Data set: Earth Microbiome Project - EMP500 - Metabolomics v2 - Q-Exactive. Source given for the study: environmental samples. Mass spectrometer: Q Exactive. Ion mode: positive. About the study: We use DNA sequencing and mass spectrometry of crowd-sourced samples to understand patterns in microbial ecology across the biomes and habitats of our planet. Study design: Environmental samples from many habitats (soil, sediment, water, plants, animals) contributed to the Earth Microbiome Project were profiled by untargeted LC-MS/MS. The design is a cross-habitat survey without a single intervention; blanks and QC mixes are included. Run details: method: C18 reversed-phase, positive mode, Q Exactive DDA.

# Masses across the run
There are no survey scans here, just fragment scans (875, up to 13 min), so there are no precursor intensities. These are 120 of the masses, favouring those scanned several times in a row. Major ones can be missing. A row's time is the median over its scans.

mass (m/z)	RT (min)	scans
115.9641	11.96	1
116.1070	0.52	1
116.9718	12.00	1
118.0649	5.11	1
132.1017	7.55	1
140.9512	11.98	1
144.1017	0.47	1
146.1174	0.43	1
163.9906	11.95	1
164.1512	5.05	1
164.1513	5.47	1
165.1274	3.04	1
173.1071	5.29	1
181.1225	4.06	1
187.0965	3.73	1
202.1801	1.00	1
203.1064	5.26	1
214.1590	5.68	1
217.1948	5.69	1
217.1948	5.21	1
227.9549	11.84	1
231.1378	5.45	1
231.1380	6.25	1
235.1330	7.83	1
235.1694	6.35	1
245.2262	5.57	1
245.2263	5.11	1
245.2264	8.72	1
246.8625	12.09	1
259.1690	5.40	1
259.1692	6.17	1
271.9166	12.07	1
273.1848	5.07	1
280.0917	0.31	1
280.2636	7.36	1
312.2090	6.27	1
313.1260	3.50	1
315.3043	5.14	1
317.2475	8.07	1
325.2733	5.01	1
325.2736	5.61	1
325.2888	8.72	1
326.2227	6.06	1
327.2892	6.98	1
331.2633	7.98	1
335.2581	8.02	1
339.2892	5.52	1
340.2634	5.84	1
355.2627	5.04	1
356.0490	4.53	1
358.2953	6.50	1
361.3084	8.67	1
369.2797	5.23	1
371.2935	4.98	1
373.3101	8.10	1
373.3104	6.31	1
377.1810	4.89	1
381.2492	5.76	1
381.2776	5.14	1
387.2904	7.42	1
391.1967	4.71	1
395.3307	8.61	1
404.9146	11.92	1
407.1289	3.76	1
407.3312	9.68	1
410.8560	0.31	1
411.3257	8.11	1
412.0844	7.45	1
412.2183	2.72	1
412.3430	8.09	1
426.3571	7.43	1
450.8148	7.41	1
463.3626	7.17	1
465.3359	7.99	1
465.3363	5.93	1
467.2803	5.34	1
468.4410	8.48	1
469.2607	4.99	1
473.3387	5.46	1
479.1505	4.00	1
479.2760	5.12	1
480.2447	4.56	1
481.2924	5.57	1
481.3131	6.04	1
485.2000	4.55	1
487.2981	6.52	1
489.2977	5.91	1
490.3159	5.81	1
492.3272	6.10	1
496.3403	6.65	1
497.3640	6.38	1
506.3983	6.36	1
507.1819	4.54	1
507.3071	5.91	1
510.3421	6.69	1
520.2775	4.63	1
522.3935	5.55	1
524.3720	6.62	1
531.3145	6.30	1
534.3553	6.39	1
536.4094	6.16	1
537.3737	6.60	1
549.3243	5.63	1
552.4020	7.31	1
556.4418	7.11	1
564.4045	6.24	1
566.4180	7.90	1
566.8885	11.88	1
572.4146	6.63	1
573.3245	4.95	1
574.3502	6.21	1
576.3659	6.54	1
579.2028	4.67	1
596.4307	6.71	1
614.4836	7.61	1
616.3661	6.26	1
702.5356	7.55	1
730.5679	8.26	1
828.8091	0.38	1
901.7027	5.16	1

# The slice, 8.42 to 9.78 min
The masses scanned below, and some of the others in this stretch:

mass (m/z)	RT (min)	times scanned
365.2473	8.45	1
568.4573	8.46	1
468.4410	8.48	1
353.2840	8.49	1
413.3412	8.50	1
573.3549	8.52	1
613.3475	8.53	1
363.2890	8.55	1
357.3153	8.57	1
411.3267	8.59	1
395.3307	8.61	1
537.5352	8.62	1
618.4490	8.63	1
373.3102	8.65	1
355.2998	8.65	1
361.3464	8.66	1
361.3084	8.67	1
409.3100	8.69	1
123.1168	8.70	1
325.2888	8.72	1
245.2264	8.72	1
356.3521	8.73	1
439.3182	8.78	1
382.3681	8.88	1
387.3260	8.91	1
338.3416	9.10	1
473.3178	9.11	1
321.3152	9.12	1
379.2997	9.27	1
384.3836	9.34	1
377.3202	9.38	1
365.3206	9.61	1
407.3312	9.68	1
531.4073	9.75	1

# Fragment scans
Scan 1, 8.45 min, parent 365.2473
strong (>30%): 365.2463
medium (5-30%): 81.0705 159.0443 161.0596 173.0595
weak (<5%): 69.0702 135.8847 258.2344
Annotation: Tentative composition C25H33O2+. Confidence 0.79.
Assigned peaks: 365.2463 C25H33O2+ (precursor); 258.2344 C19H30+•; 173.0595 C11H9O2+ (loss of C14H24); 161.0596 C10H9O2+; 159.0443 C10H7O2+; 81.0705 C6H9+; 69.0702 C5H9+

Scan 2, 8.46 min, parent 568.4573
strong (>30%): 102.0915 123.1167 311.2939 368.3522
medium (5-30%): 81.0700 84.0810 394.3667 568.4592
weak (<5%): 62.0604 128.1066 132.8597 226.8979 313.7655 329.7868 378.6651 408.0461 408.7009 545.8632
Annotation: Ion C33H62NO6+, likely [M+H]+ of C33H61NO6; structure open. Confidence 0.96. Class: Fatty Acyls.
Assigned peaks: 568.4592 C33H62NO6+ (precursor); 394.3667 C25H48NO2+ (loss of C8H14O4); 368.3522 C23H46NO2+; 311.2939 C20H39O2+; 128.1066 C7H14NO+; 123.1167 C9H15+; 102.0915 C5H12NO+; 84.0810 C5H10N+; 81.0700 C6H9+; 62.0604 C2H8NO+
Candidates for C33H61NO6 [M+H]+, with the chance of each: CCCCCCCCCCCCCCCCCC(=O)OCCN1C(C)(C)CC(OC(=O)CCC(=O)O)CC1(C)C (in silico): 22%; not listed: 78%

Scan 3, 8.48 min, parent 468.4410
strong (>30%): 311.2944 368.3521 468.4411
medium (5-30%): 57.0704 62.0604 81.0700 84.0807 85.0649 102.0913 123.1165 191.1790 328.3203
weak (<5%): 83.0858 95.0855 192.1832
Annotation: Likely CCCCCCCCCCCCCCCCCC(=O)OCCN1C(C)(C)CC(O)CC1(C)C or a close isomer (C29H57NO3, [M+H]+). Confidence 0.72. Class: Fatty Acyls.
Assigned peaks: 468.4411 C29H58NO3+ (precursor); 368.3521 C23H46NO2+ (loss of C6H12O); 328.3203 C20H42NO2+ (loss of C9H16O); 311.2944 C20H39O2+ (loss of C9H19NO); 191.1790 C14H23+; 123.1165 C9H15+; 102.0913 C5H12NO+; 95.0855 C7H11+; 85.0649 C5H9O+; 84.0807 C5H10N+; 83.0858 C6H11+; 81.0700 C6H9+; 62.0604 C2H8NO+; 57.0704 C4H9+

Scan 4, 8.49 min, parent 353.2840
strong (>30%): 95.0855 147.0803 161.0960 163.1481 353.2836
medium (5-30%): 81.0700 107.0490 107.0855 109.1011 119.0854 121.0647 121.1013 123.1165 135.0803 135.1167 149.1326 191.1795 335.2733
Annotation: Composition C25H37O+; not identified further. Confidence 0.92.
Assigned peaks: 353.2836 C25H37O+ (precursor); 335.2733 C25H35+ (loss of H2O); 191.1795 C14H23+ (loss of C11H14O); 163.1481 C12H19+ (loss of C13H18O); 161.0960 C11H13O+ (loss of C14H24); 149.1326 C11H17+; 147.0803 C10H11O+; 135.0803 C9H11O+; 123.1165 C9H15+; 121.0647 C8H9O+; 119.0854 C9H11+; 109.1011 C8H13+; 107.0855 C8H11+; 107.0490 C7H7O+; 95.0855 C7H11+; 81.0700 C6H9+

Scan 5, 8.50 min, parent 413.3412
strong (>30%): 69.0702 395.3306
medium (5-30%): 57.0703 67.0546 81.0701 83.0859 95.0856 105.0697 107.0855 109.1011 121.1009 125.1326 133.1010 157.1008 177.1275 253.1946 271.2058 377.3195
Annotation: Composition C28H45O2+; not identified further. Confidence 1.00.
Assigned peaks: 395.3306 C28H43O+ (loss of H2O); 377.3195 C28H41+ (loss of 2 H2O); 271.2058 C19H27O+ (loss of C9H18O); 253.1946 C19H25+ (loss of C9H20O2); 177.1275 C12H17O+; 157.1008 C12H13+; 133.1010 C10H13+; 125.1326 C9H17+; 109.1011 C8H13+; 107.0855 C8H11+; 105.0697 C8H9+; 95.0856 C7H11+; 83.0859 C6H11+; 81.0701 C6H9+; 69.0702 C5H9+; 67.0546 C5H7+; 57.0703 C4H9+

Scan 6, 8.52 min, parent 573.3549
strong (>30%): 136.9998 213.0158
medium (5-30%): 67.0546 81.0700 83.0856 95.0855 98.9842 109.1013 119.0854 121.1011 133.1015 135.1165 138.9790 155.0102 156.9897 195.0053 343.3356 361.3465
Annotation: Fragments with one fitting formula: 133.1015 C10H13+, 119.0854 C9H11+, 109.1013 C8H13+, 95.0855 C7H11+, 83.0856 C6H11+, 81.0700 C6H9+, 67.0546 C5H7+. Candidate ion formulas, none certain: C30H54O8P+, score 0.45. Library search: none.

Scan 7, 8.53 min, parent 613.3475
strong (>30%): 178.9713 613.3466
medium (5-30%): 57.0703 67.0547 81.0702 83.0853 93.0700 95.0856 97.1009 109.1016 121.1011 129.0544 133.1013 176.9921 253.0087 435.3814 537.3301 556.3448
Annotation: Fragments with one fitting formula: 133.1013 C10H13+, 129.0544 C6H9O3+, 109.1016 C8H13+, 97.1009 C7H13+, 95.0856 C7H11+, 93.0700 C7H9+, 83.0853 C6H11+, 81.0702 C6H9+, 67.0547 C5H7+, 57.0703 C4H9+. No confident formula. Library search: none.

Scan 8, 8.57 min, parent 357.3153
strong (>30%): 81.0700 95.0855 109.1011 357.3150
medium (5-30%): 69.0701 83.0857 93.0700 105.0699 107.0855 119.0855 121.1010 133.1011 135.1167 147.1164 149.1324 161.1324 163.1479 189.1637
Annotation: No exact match. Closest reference: Protopanaxadiol, CC(C)=CCCC(C)(O)C1CCC2(C)C1C(O)CC1C3(C)CCC(O)C(C)(C)C3CCC12C ([M+H-2H2O]+ 425.3778), shifted by -68.0626 (-C5H8). Ion formula C25H41O+. The formula is firmer than the structure.
Assigned peaks: 357.3150 C25H41O+ (precursor); 189.1637 C14H21+ (loss of C11H20O); 163.1479 C12H19+ (loss of C13H22O); 161.1324 C12H17+ (loss of C13H24O); 149.1324 C11H17+; 147.1164 C11H15+; 133.1011 C10H13+; 119.0855 C9H11+; 109.1011 C8H13+; 107.0855 C8H11+; 105.0699 C8H9+; 95.0855 C7H11+; 93.0700 C7H9+; 83.0857 C6H11+; 81.0700 C6H9+; 69.0701 C5H9+

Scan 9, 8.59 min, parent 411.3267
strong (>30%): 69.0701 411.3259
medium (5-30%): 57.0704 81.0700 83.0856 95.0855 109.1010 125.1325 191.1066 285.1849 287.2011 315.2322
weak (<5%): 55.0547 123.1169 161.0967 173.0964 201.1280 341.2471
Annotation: Ion C28H43O2+, likely [M+H]+ of C28H42O2; structure open. Confidence 0.89. Class: Steroids and steroid derivatives.
Assigned peaks: 411.3259 C28H43O2+ (precursor); 341.2471 C23H33O2+ (loss of C5H10); 315.2322 C21H31O2+ (loss of C7H12); 287.2011 C19H27O2+ (loss of C9H16); 285.1849 C19H25O2+ (loss of C9H18); 201.1280 C14H17O+; 191.1066 C12H15O2+; 173.0964 C12H13O+; 161.0967 C11H13O+; 125.1325 C9H17+; 123.1169 C9H15+; 109.1010 C8H13+; 95.0855 C7H11+; 83.0856 C6H11+; 81.0700 C6H9+; 69.0701 C5H9+; 57.0704 C4H9+; 55.0547 C4H7+
Candidates for C28H42O2 [M+H]+, with the chance of each: CC(C)C(C)C=CC(C)C1CCC2C3=C(CCC21C)C1(C)CCC(O)CC1=CC3=O: 35%; CC(C)C(C)C=CC(C)C1CCC2C3=CC=C4CC(O)CCC4(C)C3C(=O)CC21C: 9%; CC(C)C(C)C=CC(C)C1CC(=O)C2=C3CCC4CC(=O)CCC4(C)C3CCC21C: 6%; not listed: 50%

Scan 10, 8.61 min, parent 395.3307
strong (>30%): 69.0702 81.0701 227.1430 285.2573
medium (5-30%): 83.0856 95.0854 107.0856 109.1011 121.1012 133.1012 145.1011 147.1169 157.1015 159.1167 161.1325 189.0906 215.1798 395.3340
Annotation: Tentative composition C28H43O+. Confidence 0.79.
Assigned peaks: 395.3340 C28H43O+ (precursor); 285.2573 C21H33+ (loss of C7H10O); 227.1430 C16H19O+ (loss of C12H24); 215.1798 C16H23+ (loss of C12H20O); 161.1325 C12H17+; 159.1167 C12H15+; 157.1015 C12H13+; 147.1169 C11H15+; 145.1011 C11H13+; 133.1012 C10H13+; 109.1011 C8H13+; 107.0856 C8H11+; 95.0854 C7H11+; 83.0856 C6H11+; 81.0701 C6H9+; 69.0702 C5H9+

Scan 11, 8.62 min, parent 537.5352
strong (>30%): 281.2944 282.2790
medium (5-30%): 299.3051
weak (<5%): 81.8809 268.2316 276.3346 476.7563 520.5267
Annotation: Likely N-[2-(hexadecanoylamino)ethyl]hexadecanamide, CCCCCCCCCCCCCCCC(=O)NCCNC(=O)CCCCCCCCCCCCCCC or a close isomer (C34H68N2O2, [M+H]+). Confidence 0.72. Class: Fatty Acyls.
Assigned peaks: 299.3051 C18H39N2O+; 282.2790 C18H36NO+; 281.2944 C18H37N2+

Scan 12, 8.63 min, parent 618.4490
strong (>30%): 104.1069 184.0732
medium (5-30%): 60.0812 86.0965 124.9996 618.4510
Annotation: Tentative composition C33H65NO7P+. Confidence 0.86. Class: Glycerophospholipids.
Assigned peaks: 618.4510 C33H65NO7P+ (precursor); 184.0732 C5H15NO4P+; 124.9996 C2H6O4P+; 104.1069 C5H14NO+; 86.0965 C5H12N+; 60.0812 C3H10N+

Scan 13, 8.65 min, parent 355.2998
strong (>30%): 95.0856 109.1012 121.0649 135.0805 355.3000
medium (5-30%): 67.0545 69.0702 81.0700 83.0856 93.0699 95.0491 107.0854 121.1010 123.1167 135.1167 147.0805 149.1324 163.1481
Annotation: Composition C25H39O+; not identified further. Confidence 0.99. Class: Prenol lipids.
Assigned peaks: 355.3000 C25H39O+ (precursor); 163.1481 C12H19+ (loss of C13H20O); 149.1324 C11H17+; 147.0805 C10H11O+; 135.0805 C9H11O+; 123.1167 C9H15+; 121.0649 C8H9O+; 109.1012 C8H13+; 107.0854 C8H11+; 95.0856 C7H11+; 95.0491 C6H7O+; 93.0699 C7H9+; 83.0856 C6H11+; 81.0700 C6H9+; 69.0702 C5H9+; 67.0545 C5H7+

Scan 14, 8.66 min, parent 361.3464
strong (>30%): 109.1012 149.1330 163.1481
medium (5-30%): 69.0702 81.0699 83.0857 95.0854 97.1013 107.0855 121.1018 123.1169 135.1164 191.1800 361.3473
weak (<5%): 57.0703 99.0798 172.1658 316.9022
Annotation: Composition C25H45O+; not identified further. Confidence 0.99.
Assigned peaks: 361.3473 C25H45O+ (precursor); 191.1800 C14H23+ (loss of C11H22O); 163.1481 C12H19+ (loss of C13H26O); 149.1330 C11H17+; 123.1169 C9H15+; 109.1012 C8H13+; 107.0855 C8H11+; 99.0798 C6H11O+; 97.1013 C7H13+; 95.0854 C7H11+; 83.0857 C6H11+; 81.0699 C6H9+; 69.0702 C5H9+

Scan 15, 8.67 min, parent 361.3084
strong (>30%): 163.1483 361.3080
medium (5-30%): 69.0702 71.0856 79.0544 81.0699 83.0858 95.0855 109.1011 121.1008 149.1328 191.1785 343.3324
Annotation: Composition C22H42NaO2+; not identified further. This ion alone may not settle the call. Confidence 0.93.
Assigned peaks: 361.3080 C22H42NaO2+ (precursor); 191.1785 C14H23+; 163.1483 C12H19+; 149.1328 C11H17+; 109.1011 C8H13+; 95.0855 C7H11+; 83.0858 C6H11+; 81.0699 C6H9+; 79.0544 C6H7+; 71.0856 C5H11+; 69.0702 C5H9+

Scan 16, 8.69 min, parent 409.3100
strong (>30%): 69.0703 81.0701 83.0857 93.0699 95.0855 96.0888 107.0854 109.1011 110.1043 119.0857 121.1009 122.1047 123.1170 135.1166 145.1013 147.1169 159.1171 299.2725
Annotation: Tentative composition C28H41O2+. Confidence 0.59.
Assigned peaks: 299.2725 C22H35+ (loss of C6H6O2); 159.1171 C12H15+; 147.1169 C11H15+; 145.1013 C11H13+; 123.1170 C9H15+; 119.0857 C9H11+; 109.1011 C8H13+; 107.0854 C8H11+; 95.0855 C7H11+; 93.0699 C7H9+; 83.0857 C6H11+; 81.0701 C6H9+; 69.0703 C5H9+

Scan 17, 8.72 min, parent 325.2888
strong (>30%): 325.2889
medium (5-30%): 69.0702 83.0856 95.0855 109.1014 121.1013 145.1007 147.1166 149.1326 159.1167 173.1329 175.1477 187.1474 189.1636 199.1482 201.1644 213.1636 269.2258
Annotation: Tentative composition C24H37+. Confidence 0.77.
Assigned peaks: 325.2889 C24H37+ (precursor); 269.2258 C20H29+ (loss of C4H8); 213.1636 C16H21+ (loss of C8H16); 201.1644 C15H21+ (loss of C9H16); 199.1482 C15H19+ (loss of C9H18); 189.1636 C14H21+ (loss of C10H16); 187.1474 C14H19+ (loss of C10H18); 175.1477 C13H19+ (loss of C11H18); 173.1329 C13H17+ (loss of C11H20); 159.1167 C12H15+ (loss of C12H22); 149.1326 C11H17+ (loss of C13H20); 147.1166 C11H15+ (loss of C13H22); 145.1007 C11H13+ (loss of C13H24); 109.1014 C8H13+; 95.0855 C7H11+; 83.0856 C6H11+; 69.0702 C5H9+

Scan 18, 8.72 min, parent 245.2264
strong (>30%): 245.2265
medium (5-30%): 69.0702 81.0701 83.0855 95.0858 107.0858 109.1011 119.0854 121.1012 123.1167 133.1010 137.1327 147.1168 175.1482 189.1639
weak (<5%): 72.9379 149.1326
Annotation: Composition C18H29+; not identified further. Confidence 1.00.
Assigned peaks: 245.2265 C18H29+ (precursor); 189.1639 C14H21+ (loss of C4H8); 175.1482 C13H19+ (loss of C5H10); 149.1326 C11H17+ (loss of C7H12); 147.1168 C11H15+ (loss of C7H14); 137.1327 C10H17+ (loss of C8H12); 133.1010 C10H13+ (loss of C8H16); 123.1167 C9H15+ (loss of C9H14); 119.0854 C9H11+ (loss of C9H18); 109.1011 C8H13+ (loss of C10H16); 107.0858 C8H11+ (loss of C10H18); 95.0858 C7H11+ (loss of C11H18); 83.0855 C6H11+ (loss of C12H18); 81.0701 C6H9+ (loss of C12H20); 69.0702 C5H9+ (loss of C13H20)

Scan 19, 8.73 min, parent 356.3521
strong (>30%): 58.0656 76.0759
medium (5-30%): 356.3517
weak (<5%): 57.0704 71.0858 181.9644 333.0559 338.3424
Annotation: [M+H]+ of C22H45NO2; a weak lead is N-(2-hydroxypropyl)nonadecanamide, CCCCCCCCCCCCCCCCCCC(=O)NCC(C)O or something close to it. Confidence 0.69. Class: Fatty Acyls.
Assigned peaks: 356.3517 C22H46NO2+ (precursor); 76.0759 C3H10NO+; 71.0858 C5H11+; 58.0656 C3H8N+; 57.0704 C4H9+

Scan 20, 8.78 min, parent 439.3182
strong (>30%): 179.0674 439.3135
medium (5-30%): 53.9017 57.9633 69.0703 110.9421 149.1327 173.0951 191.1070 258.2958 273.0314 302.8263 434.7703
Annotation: Fragments with one fitting formula: 149.1327 C11H17+, 69.0703 C5H9+. No confident formula. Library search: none.

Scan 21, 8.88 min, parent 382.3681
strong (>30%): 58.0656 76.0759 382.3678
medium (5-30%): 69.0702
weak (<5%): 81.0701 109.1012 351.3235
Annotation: Composition C24H48NO2+; not identified further. Confidence 0.99.
Assigned peaks: 382.3678 C24H48NO2+ (precursor); 76.0759 C3H10NO+; 69.0702 C5H9+; 58.0656 C3H8N+

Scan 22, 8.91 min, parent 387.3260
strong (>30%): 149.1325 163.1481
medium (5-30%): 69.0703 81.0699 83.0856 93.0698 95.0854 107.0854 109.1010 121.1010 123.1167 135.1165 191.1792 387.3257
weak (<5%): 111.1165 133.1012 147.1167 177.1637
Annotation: Composition C26H43O2+; not identified further. Confidence 0.99. Class: Prenol lipids.
Assigned peaks: 387.3257 C26H43O2+ (precursor); 191.1792 C14H23+ (loss of C12H20O2); 177.1637 C13H21+; 163.1481 C12H19+; 149.1325 C11H17+; 147.1167 C11H15+; 123.1167 C9H15+; 109.1010 C8H13+; 107.0854 C8H11+; 95.0854 C7H11+; 93.0698 C7H9+; 83.0856 C6H11+; 81.0699 C6H9+; 69.0703 C5H9+

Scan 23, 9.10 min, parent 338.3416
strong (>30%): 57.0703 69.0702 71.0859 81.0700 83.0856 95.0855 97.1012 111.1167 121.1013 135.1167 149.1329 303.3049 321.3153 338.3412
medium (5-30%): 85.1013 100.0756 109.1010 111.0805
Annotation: Ion C22H44NO+, likely [M+H]+ of C22H43NO; structure open. Confidence 0.95. Class: Fatty Acyls.
Assigned peaks: 338.3412 C22H44NO+ (precursor); 321.3153 C22H41O+ (loss of NH3); 303.3049 C22H39+ (loss of H2O + NH3); 149.1329 C11H17+; 111.1167 C8H15+; 111.0805 C7H11O+; 109.1010 C8H13+; 100.0756 C5H10NO+; 97.1012 C7H13+; 95.0855 C7H11+; 85.1013 C6H13+; 83.0856 C6H11+; 81.0700 C6H9+; 71.0859 C5H11+; 69.0702 C5H9+; 57.0703 C4H9+

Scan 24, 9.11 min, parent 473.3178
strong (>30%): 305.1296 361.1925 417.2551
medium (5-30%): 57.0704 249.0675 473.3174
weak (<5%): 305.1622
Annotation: Ion C29H46O3P+, likely [M+H]+ of C29H45O3P; structure open. Confidence 0.91. Class: Benzene and substituted derivatives.
Assigned peaks: 473.3174 C29H46O3P+ (precursor); 417.2551 C25H38O3P+ (loss of C4H8); 361.1925 C21H30O3P+ (loss of C8H16); 305.1296 C17H22O3P+ (loss of C12H24); 249.0675 C13H14O3P+; 57.0704 C4H9+
Candidates for C29H45O3P [M+H]+, with the chance of each: CC(C)(C)c1ccc(OP(C)(=O)Oc2ccc(C(C)(C)C)cc2C(C)(C)C)c(C(C)(C)C)c1: 25%; bis(2,4-ditert-butylphenyl) methyl phosphite, COP(Oc1ccc(C(C)(C)C)cc1C(C)(C)C)Oc1ccc(C(C)(C)C)cc1C(C)(C)C: 14%; Cc1cc(C(C)(C)C)c(OP(O)Oc2ccc(C(C)(C)C)cc2C(C)(C)C)c(C(C)(C)C)c1: 11%; not listed: 50%

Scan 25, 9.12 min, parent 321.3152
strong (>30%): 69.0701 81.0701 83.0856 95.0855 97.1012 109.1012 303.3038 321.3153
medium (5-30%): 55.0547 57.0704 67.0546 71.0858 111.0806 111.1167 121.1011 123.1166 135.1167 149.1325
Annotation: Appears at about the same time as scan 23, and the two masses fit one molecule, C22H43NO, as [M+H]+ there and [M+H-NH3]+ here. The ion is then C22H41O+.
Assigned peaks: 321.3153 C22H41O+ (precursor); 303.3038 C22H39+ (loss of H2O); 149.1325 C11H17+ (loss of C11H24O); 123.1166 C9H15+ (loss of C13H26O); 111.1167 C8H15+; 111.0806 C7H11O+; 109.1012 C8H13+; 97.1012 C7H13+; 95.0855 C7H11+; 83.0856 C6H11+; 81.0701 C6H9+; 71.0858 C5H11+; 69.0701 C5H9+; 67.0546 C5H7+; 57.0704 C4H9+; 55.0547 C4H7+

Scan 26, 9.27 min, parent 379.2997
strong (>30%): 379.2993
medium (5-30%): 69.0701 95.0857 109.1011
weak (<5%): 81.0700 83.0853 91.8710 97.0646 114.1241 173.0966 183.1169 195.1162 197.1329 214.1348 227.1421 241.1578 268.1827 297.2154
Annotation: Composition C27H39O+; not identified further. Confidence 0.93. Class: Steroids and steroid derivatives.
Assigned peaks: 379.2993 C27H39O+ (precursor); 268.1827 C19H24O+•; 241.1578 C17H21O+ (loss of C10H18); 227.1421 C16H19O+ (loss of C11H20); 214.1348 C15H18O+•; 197.1329 C15H17+ (loss of C12H22O); 195.1162 C15H15+ (loss of C12H24O); 183.1169 C14H15+ (loss of C13H24O); 173.0966 C12H13O+; 109.1011 C8H13+; 97.0646 C6H9O+; 95.0857 C7H11+; 83.0853 C6H11+; 81.0700 C6H9+; 69.0701 C5H9+

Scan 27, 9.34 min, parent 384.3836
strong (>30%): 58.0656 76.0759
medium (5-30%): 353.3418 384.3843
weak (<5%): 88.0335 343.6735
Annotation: Composition C24H50NO2+; not identified further. Confidence 1.00. Class: Fatty Acyls.
Assigned peaks: 384.3843 C24H50NO2+ (precursor); 353.3418 C23H45O2+ (loss of CH5N); 76.0759 C3H10NO+; 58.0656 C3H8N+

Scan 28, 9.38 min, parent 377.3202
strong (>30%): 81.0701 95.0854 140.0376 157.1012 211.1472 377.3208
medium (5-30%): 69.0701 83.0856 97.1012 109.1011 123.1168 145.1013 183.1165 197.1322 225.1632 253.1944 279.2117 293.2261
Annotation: Composition C28H41+; not identified further. Confidence 0.98.
Assigned peaks: 377.3208 C28H41+ (precursor); 293.2261 C22H29+ (loss of C6H12); 279.2117 C21H27+ (loss of C7H14); 253.1944 C19H25+ (loss of C9H16); 225.1632 C17H21+ (loss of C11H20); 211.1472 C16H19+ (loss of C12H22); 197.1322 C15H17+ (loss of C13H24); 183.1165 C14H15+ (loss of C14H26); 157.1012 C12H13+; 145.1013 C11H13+; 123.1168 C9H15+; 109.1011 C8H13+; 97.1012 C7H13+; 95.0854 C7H11+; 83.0856 C6H11+; 81.0701 C6H9+; 69.0701 C5H9+

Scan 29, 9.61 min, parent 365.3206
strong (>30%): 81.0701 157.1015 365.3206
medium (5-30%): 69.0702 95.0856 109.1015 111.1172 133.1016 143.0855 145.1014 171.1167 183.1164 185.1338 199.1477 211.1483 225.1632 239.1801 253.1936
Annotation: Ion C27H41+, likely [M+H-2H2O]+ of C27H44O2; structure open. Confidence 0.78. Class: Steroids and steroid derivatives.
Assigned peaks: 365.3206 C27H41+ (precursor); 239.1801 C18H23+ (loss of C9H18); 225.1632 C17H21+ (loss of C10H20); 211.1483 C16H19+ (loss of C11H22); 199.1477 C15H19+ (loss of C12H22); 183.1164 C14H15+ (loss of C13H26); 171.1167 C13H15+ (loss of C14H26); 157.1015 C12H13+; 145.1014 C11H13+; 143.0855 C11H11+; 133.1016 C10H13+; 111.1172 C8H15+; 109.1015 C8H13+; 95.0856 C7H11+; 81.0701 C6H9+; 69.0702 C5H9+

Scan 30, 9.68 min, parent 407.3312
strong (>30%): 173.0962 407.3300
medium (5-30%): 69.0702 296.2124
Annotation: Ion C29H43O+, likely [M+H]+ of C29H42O; structure open. Confidence 0.72.
Assigned peaks: 407.3300 C29H43O+ (precursor); 173.0962 C12H13O+; 69.0702 C5H9+
Candidates, with the chance of each: CCCOc1ccc(C#CC=CC2CCC(CCC3CCC(CC)CC3)CC2)cc1 as [M+H]+: 27%; CCC(C=CC(C)C1CCC2C3C=CC4=CC(=O)C=CC4(C)C3CCC12C)C(C)C as [M+H]+: 3%; CCC(C=CC(C)C1CCC2C3=C(CCC21C)C1(C)CCC(O)CC1=CC3=O)C(C)C as [M+H-H2O]+: 3%; not listed: 67%

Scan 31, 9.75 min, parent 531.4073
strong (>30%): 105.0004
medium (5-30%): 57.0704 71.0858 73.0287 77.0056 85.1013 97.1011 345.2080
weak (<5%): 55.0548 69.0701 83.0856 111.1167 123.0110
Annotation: Likely CCCCCCCCCCCCOC(=O)CCSCCC(=O)OCCCCCCC(O)CCCCC or a close isomer (C30H58O5S, [M+H]+). Confidence 0.87. Class: Carboxylic acids and derivatives.
Assigned peaks: 345.2080 C18H33O4S+ (loss of C12H26O); 123.0110 C3H7O3S+; 111.1167 C8H15+; 105.0004 C3H5O2S+; 97.1011 C7H13+; 85.1013 C6H13+; 77.0056 C2H5OS+; 73.0287 C3H5O2+; 71.0858 C5H11+; 69.0701 C5H9+; 57.0704 C4H9+

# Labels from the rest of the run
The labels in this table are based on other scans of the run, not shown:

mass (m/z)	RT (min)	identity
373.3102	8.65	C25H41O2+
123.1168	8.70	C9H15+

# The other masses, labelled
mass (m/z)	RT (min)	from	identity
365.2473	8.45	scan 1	tentatively C25H33O2+
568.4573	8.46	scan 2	probably C33H61NO6 [M+H]+
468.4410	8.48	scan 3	likely CCCCCCCCCCCCCCCCCC(=O)OCCN1C(C)(C)CC(O)CC1(C)C or an isomer, C29H57NO3 [M+H]+, usually a lab contaminant
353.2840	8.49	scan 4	C25H37O+
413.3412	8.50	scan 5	C28H45O2+
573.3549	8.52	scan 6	unknown
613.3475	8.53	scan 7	unknown
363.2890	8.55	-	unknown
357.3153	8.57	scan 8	C25H41O+
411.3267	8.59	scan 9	probably C28H42O2 [M+H]+
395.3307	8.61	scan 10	tentatively C28H43O+
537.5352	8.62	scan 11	likely N-[2-(hexadecanoylamino)ethyl]hexadecanamide or an isomer, C34H68N2O2 [M+H]+, usually a lab contaminant
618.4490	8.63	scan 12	tentatively C33H65NO7P+
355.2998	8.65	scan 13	C25H39O+
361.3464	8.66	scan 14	C25H45O+
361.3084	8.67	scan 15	probably C22H42NaO2+
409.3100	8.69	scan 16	tentatively C28H41O2+
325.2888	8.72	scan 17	tentatively C24H37+
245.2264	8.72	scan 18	C18H29+
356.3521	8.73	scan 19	tentatively N-(2-hydroxypropyl)nonadecanamide or an isomer, C22H45NO2 [M+H]+
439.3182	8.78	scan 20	unknown
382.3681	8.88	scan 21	C24H48NO2+
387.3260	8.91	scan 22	C26H43O2+
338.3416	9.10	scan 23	probably C22H43NO [M+H]+
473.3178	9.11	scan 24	probably C29H45O3P [M+H]+
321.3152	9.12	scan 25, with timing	probably [M+H-NH3]+ of the molecule that gives 338.3416 (C22H43NO)
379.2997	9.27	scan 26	C27H39O+
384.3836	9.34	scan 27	C24H50NO2+
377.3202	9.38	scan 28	C28H41+
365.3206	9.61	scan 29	probably C27H44O2 [M+H-2H2O]+
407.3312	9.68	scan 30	probably C29H42O [M+H]+
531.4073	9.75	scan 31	likely CCCCCCCCCCCCOC(=O)CCSCCC(=O)OCCCCCCC(O)CCCCC or an isomer, C30H58O5S [M+H]+, usually a lab contaminant

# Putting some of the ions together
- At 9.10 min, 2 masses probably come from one molecule, C22H43NO: 338.3416 [M+H]+ and 321.3152 [M+H-NH3]+.